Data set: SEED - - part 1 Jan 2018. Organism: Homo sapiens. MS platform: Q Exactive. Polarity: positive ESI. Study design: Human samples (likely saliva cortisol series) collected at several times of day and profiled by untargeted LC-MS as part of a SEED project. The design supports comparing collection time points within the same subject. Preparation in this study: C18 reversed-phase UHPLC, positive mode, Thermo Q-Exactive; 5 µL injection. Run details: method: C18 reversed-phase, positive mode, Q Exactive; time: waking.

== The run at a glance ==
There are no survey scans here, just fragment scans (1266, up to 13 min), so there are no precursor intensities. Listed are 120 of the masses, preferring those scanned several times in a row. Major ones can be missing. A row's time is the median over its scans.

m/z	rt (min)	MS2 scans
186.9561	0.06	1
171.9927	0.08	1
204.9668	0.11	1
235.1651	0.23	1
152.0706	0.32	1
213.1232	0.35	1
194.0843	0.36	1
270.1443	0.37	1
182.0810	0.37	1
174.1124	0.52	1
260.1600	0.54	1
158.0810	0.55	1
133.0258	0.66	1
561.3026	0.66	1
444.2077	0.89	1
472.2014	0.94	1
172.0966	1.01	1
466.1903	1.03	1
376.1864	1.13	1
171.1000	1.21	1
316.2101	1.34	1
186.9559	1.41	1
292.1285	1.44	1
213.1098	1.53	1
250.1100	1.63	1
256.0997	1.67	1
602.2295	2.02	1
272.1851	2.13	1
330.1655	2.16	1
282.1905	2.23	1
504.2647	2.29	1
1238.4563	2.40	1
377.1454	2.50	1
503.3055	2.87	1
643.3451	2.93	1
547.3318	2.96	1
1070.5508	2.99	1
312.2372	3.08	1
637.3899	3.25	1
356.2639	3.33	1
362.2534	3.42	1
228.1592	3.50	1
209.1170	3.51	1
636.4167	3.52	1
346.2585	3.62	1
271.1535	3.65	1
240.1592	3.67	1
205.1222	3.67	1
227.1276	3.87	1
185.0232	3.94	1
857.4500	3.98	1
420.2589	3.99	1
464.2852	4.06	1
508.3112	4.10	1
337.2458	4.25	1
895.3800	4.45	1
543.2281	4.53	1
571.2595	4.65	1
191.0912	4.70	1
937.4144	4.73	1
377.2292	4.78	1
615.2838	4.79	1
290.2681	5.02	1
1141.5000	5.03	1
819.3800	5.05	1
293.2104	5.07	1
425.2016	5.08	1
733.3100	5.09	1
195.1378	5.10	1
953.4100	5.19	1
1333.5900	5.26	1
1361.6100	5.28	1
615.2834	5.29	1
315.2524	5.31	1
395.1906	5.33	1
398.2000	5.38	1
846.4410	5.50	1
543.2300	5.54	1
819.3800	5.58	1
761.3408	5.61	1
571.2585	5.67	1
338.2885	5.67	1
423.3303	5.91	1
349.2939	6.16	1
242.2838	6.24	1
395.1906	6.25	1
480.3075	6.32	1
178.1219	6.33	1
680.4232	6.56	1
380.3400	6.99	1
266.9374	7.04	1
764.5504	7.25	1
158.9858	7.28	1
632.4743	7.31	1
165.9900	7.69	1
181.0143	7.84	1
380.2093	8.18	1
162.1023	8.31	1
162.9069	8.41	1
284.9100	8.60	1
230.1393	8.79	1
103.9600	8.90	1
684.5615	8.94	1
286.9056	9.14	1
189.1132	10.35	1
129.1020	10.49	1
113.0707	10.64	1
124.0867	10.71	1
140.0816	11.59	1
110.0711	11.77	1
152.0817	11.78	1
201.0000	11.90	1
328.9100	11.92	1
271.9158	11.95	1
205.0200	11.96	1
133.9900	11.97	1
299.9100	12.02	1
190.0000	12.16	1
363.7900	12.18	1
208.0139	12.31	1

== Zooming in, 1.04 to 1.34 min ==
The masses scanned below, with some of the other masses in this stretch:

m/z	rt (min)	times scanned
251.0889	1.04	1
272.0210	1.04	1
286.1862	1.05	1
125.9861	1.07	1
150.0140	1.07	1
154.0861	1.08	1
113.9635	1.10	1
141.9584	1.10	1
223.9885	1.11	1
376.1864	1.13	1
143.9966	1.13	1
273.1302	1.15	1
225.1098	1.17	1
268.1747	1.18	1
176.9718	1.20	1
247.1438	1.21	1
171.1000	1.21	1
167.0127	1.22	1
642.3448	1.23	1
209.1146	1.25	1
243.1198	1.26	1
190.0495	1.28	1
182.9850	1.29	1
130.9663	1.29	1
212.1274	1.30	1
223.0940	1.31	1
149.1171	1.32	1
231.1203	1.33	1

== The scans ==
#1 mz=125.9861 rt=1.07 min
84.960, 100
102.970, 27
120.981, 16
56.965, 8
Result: Likely calcium adduct ion: CaC3H4NO2+.

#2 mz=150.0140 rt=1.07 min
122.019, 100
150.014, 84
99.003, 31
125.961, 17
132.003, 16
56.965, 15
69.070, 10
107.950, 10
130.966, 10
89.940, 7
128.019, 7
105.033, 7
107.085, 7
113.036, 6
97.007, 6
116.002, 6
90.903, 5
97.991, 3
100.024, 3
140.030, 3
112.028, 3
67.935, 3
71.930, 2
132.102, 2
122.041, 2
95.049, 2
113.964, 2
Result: Precursor loses H2O to 132.003, CO to 122.019.

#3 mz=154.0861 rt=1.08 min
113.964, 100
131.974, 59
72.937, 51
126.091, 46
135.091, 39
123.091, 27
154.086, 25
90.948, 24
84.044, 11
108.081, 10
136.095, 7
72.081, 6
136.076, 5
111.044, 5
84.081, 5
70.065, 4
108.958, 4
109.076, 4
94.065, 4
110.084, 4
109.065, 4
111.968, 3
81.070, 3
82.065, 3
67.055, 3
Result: Tentative composition C8H12NO2+. Some main peaks are unassigned, so the spectrum may be mixed.

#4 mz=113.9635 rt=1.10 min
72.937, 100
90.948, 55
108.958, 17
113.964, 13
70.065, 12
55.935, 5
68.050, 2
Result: Likely iron adduct ion: FeC2H4NO+.

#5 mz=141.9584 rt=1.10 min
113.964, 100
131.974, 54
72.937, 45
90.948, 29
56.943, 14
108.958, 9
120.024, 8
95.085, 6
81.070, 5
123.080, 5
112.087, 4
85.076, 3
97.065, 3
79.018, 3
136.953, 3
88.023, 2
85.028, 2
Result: Likely inorganic or metal-containing ion.

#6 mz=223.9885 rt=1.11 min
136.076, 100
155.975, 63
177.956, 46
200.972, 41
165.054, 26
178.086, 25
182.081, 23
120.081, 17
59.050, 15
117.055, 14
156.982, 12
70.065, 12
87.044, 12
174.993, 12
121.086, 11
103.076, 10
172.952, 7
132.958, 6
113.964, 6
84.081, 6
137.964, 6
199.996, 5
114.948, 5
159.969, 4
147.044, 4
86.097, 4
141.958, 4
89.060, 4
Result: Likely iron adduct ion: FeC7H8N2O3+.

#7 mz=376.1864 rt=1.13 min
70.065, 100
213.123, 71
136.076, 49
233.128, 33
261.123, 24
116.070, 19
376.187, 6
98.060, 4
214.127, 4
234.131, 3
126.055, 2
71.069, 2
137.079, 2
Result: Likely Tyr-Pro-Pro, NC(Cc1ccc(O)cc1)C(=O)N1CCCC1C(=O)N1CCCC1C(=O)O or a close isomer (C19H25N3O5, [M+H]+). Likely class: Polypeptides.
Peak assignments:
  70.065 = C4H8N+
  98.060 = C5H8NO+
  116.070 = C5H10NO2+
  136.076 = C8H10NO+
  213.123 = C10H17N2O3+
  233.128 = C13H17N2O2+
  261.123 = C14H17N2O3+
  376.187 = C19H26N3O5+ (precursor)

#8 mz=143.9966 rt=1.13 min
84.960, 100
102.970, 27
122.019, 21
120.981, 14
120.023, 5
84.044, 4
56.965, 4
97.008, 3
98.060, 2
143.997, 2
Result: Likely inorganic or metal-containing ion.

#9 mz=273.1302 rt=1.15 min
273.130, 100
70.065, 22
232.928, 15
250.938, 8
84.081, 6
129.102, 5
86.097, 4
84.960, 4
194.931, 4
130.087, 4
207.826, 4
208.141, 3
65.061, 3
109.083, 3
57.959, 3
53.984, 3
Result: Small ions: 84.081 C5H10N+, 70.065 C4H8N+.

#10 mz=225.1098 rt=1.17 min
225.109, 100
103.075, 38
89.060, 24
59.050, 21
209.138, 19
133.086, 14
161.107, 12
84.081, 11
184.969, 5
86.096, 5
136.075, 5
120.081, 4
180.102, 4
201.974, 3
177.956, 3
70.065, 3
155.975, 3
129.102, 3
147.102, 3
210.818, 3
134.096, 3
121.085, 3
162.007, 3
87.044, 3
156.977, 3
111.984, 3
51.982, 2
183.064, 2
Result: Small ions: 161.107 C10H13N2+, 147.102 C7H15O3+, 134.096 C9H12N+, 133.086 C6H13O3+, 129.102 C6H13N2O+, 120.081 C8H10N+, 103.075 C5H11O2+, 89.060 C4H9O2+, 87.044 C4H7O2+, 86.096 C5H12N+, 84.081 C5H10N+, 70.065 C4H8N+, 59.050 C3H7O+.

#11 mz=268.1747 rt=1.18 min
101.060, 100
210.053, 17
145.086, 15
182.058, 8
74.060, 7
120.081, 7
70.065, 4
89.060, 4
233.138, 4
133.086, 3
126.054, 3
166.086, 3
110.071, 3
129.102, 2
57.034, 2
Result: Tentatively 2-[2-[2-(2-hydroxyethoxy)ethoxy]ethoxy]ethyl propanoate, CCC(=O)OCCOCCOCCOCCO (C11H22O6, [M+NH4]+).
Peak assignments:
  101.060 = C5H9O2+
  145.086 = C7H13O3+
Candidates for C11H22O6 [M+NH4]+, with the chance of each:
  2-[2-[2-(2-hydroxyethoxy)ethoxy]ethoxy]ethyl propanoate, CCC(=O)OCCOCCOCCOCCO 0.66
  none of these 0.34

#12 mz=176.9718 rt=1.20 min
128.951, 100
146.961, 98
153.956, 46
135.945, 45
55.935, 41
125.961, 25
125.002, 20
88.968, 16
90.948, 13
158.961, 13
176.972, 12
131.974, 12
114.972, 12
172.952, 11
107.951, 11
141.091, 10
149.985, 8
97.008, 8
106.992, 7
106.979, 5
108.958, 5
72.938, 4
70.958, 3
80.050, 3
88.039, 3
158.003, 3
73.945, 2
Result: Likely inorganic or metal-containing ion.

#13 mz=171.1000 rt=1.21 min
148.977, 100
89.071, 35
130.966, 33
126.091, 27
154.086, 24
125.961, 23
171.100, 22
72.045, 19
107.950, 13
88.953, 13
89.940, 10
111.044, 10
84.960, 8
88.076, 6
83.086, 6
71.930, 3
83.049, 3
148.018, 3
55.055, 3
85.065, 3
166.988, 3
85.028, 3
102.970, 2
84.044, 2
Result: Small ions: 126.091 C7H12NO+, 111.044 C6H7O2+, 83.086 C6H11+.

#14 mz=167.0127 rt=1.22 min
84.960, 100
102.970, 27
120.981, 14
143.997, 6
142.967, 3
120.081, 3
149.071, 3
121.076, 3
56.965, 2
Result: Likely inorganic or metal-containing ion.

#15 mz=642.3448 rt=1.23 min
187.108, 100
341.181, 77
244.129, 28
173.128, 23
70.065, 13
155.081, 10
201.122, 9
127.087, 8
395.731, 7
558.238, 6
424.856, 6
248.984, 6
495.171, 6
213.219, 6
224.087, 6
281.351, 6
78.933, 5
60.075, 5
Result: Likely formula C28H47N7O10 ([M+H]+, ion C28H48N7O10+). Likely class: Polypeptides.
Peak assignments:
  70.065 = C4H8N+
  127.087 = C6H11N2O+
  155.081 = C7H11N2O2+
  173.128 = C8H17N2O2+
  187.108 = C8H15N2O3+
  201.122 = C9H17N2O3+
  224.087 = C6H14N3O6+
  244.129 = C10H18N3O4+
Candidates for C28H47N7O10 [M+H]+, with the chance of each:
  CC(NC(=O)C1CCCN1C(=O)CNC(=O)C1CCCN1C(=O)C(NC(=O)C(NC(=O)C(N)C(C)O)C(C)C)C(C)O)C(=O)O (in silico) 0.14
  none of these 0.86

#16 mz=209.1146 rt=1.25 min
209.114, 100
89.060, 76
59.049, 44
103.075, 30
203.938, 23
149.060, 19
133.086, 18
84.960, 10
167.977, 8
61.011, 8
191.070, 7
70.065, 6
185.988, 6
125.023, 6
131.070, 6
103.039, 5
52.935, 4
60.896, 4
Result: Tentative composition C10H18NaO3+. This spectrum alone may not be enough to confirm it.
Peak assignments:
  59.049 = C3H7O+
  89.060 = C4H9O2+
  103.039 = C4H7O3+
  103.075 = C5H11O2+
  131.070 = C6H11O3+
  133.086 = C6H13O3+
  209.114 = C10H18NaO3+ (precursor)

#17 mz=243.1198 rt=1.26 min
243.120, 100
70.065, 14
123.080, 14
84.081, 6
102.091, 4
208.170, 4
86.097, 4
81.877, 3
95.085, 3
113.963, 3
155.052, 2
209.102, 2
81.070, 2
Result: Small ions: 102.091 C5H12NO+, 86.097 C5H12N+, 84.081 C5H10N+, 81.070 C6H9+.

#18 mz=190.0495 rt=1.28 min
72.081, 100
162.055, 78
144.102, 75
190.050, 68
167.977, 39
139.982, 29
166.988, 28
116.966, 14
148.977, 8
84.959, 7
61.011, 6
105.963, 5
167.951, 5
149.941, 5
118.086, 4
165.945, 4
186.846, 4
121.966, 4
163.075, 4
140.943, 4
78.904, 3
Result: Likely formula C10H7NO3 ([M+H]+, ion C10H8NO3+). Some main peaks are unassigned, so the spectrum may be mixed.

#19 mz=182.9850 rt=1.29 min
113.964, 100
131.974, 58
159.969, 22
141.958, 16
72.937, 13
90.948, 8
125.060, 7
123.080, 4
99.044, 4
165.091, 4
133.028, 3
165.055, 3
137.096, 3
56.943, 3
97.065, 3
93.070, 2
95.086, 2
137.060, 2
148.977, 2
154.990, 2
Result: Likely inorganic or metal-containing ion.

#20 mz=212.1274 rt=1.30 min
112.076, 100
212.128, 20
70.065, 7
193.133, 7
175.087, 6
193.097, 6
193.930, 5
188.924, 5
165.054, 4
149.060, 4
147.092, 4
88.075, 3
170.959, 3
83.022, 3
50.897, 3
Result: Tentative composition C11H18NO3+. Another ion of the same compound would help confirm this.
Peak assignments:
  70.065 = C4H8N+
  112.076 = C6H10NO+
  212.128 = C11H18NO3+ (precursor)

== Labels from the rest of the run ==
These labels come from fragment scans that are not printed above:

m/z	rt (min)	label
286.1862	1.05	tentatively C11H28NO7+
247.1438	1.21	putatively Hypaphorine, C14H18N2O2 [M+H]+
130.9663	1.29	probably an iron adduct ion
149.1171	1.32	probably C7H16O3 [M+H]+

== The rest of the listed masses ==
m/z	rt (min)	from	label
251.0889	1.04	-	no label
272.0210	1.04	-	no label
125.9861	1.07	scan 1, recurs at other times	probably a calcium adduct ion (perhaps background, or a peak's tail)
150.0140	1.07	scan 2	no label
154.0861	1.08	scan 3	tentatively C8H12NO2+ (the spectrum may be mixed)
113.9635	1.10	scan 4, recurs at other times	probably an iron adduct ion (perhaps background, or a peak's tail)
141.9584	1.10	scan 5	probably an inorganic or metal-containing ion
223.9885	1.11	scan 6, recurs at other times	probably an iron adduct ion (perhaps background, or a peak's tail)
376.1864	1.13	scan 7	likely Tyr-Pro-Pro or an isomer, C19H25N3O5 [M+H]+
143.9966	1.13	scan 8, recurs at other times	probably an inorganic or metal-containing ion (perhaps background, or a peak's tail)
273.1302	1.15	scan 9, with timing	probably [M+Na]+ of the molecule that gives 268.1747 (C11H22O6), usually a lab contaminant
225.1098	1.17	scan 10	no label
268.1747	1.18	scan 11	tentatively 2-[2-[2-(2-hydroxyethoxy)ethoxy]ethoxy]ethyl propanoate, C11H22O6 [M+NH4]+, usually a lab contaminant
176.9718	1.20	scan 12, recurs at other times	probably an inorganic or metal-containing ion (perhaps background, or a peak's tail)
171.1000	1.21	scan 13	no label
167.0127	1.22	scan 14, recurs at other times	probably an inorganic or metal-containing ion (perhaps background, or a peak's tail)
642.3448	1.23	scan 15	probably C28H47N7O10 [M+H]+
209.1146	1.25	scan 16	tentatively C10H18NaO3+
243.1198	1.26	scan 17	no label
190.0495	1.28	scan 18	probably C10H7NO3 [M+H]+ (the spectrum may be mixed)
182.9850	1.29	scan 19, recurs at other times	probably an inorganic or metal-containing ion (perhaps background, or a peak's tail)
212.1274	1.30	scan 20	tentatively C11H18NO3+
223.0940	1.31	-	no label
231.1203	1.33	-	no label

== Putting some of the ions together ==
- At 1.18 min, 2 masses probably come from one molecule, tentatively 2-[2-[2-(2-hydroxyethoxy)ethoxy]ethoxy]ethyl propanoate (C11H22O6), usually a lab contaminant: 268.1747 [M+NH4]+ and 273.1302 [M+Na]+.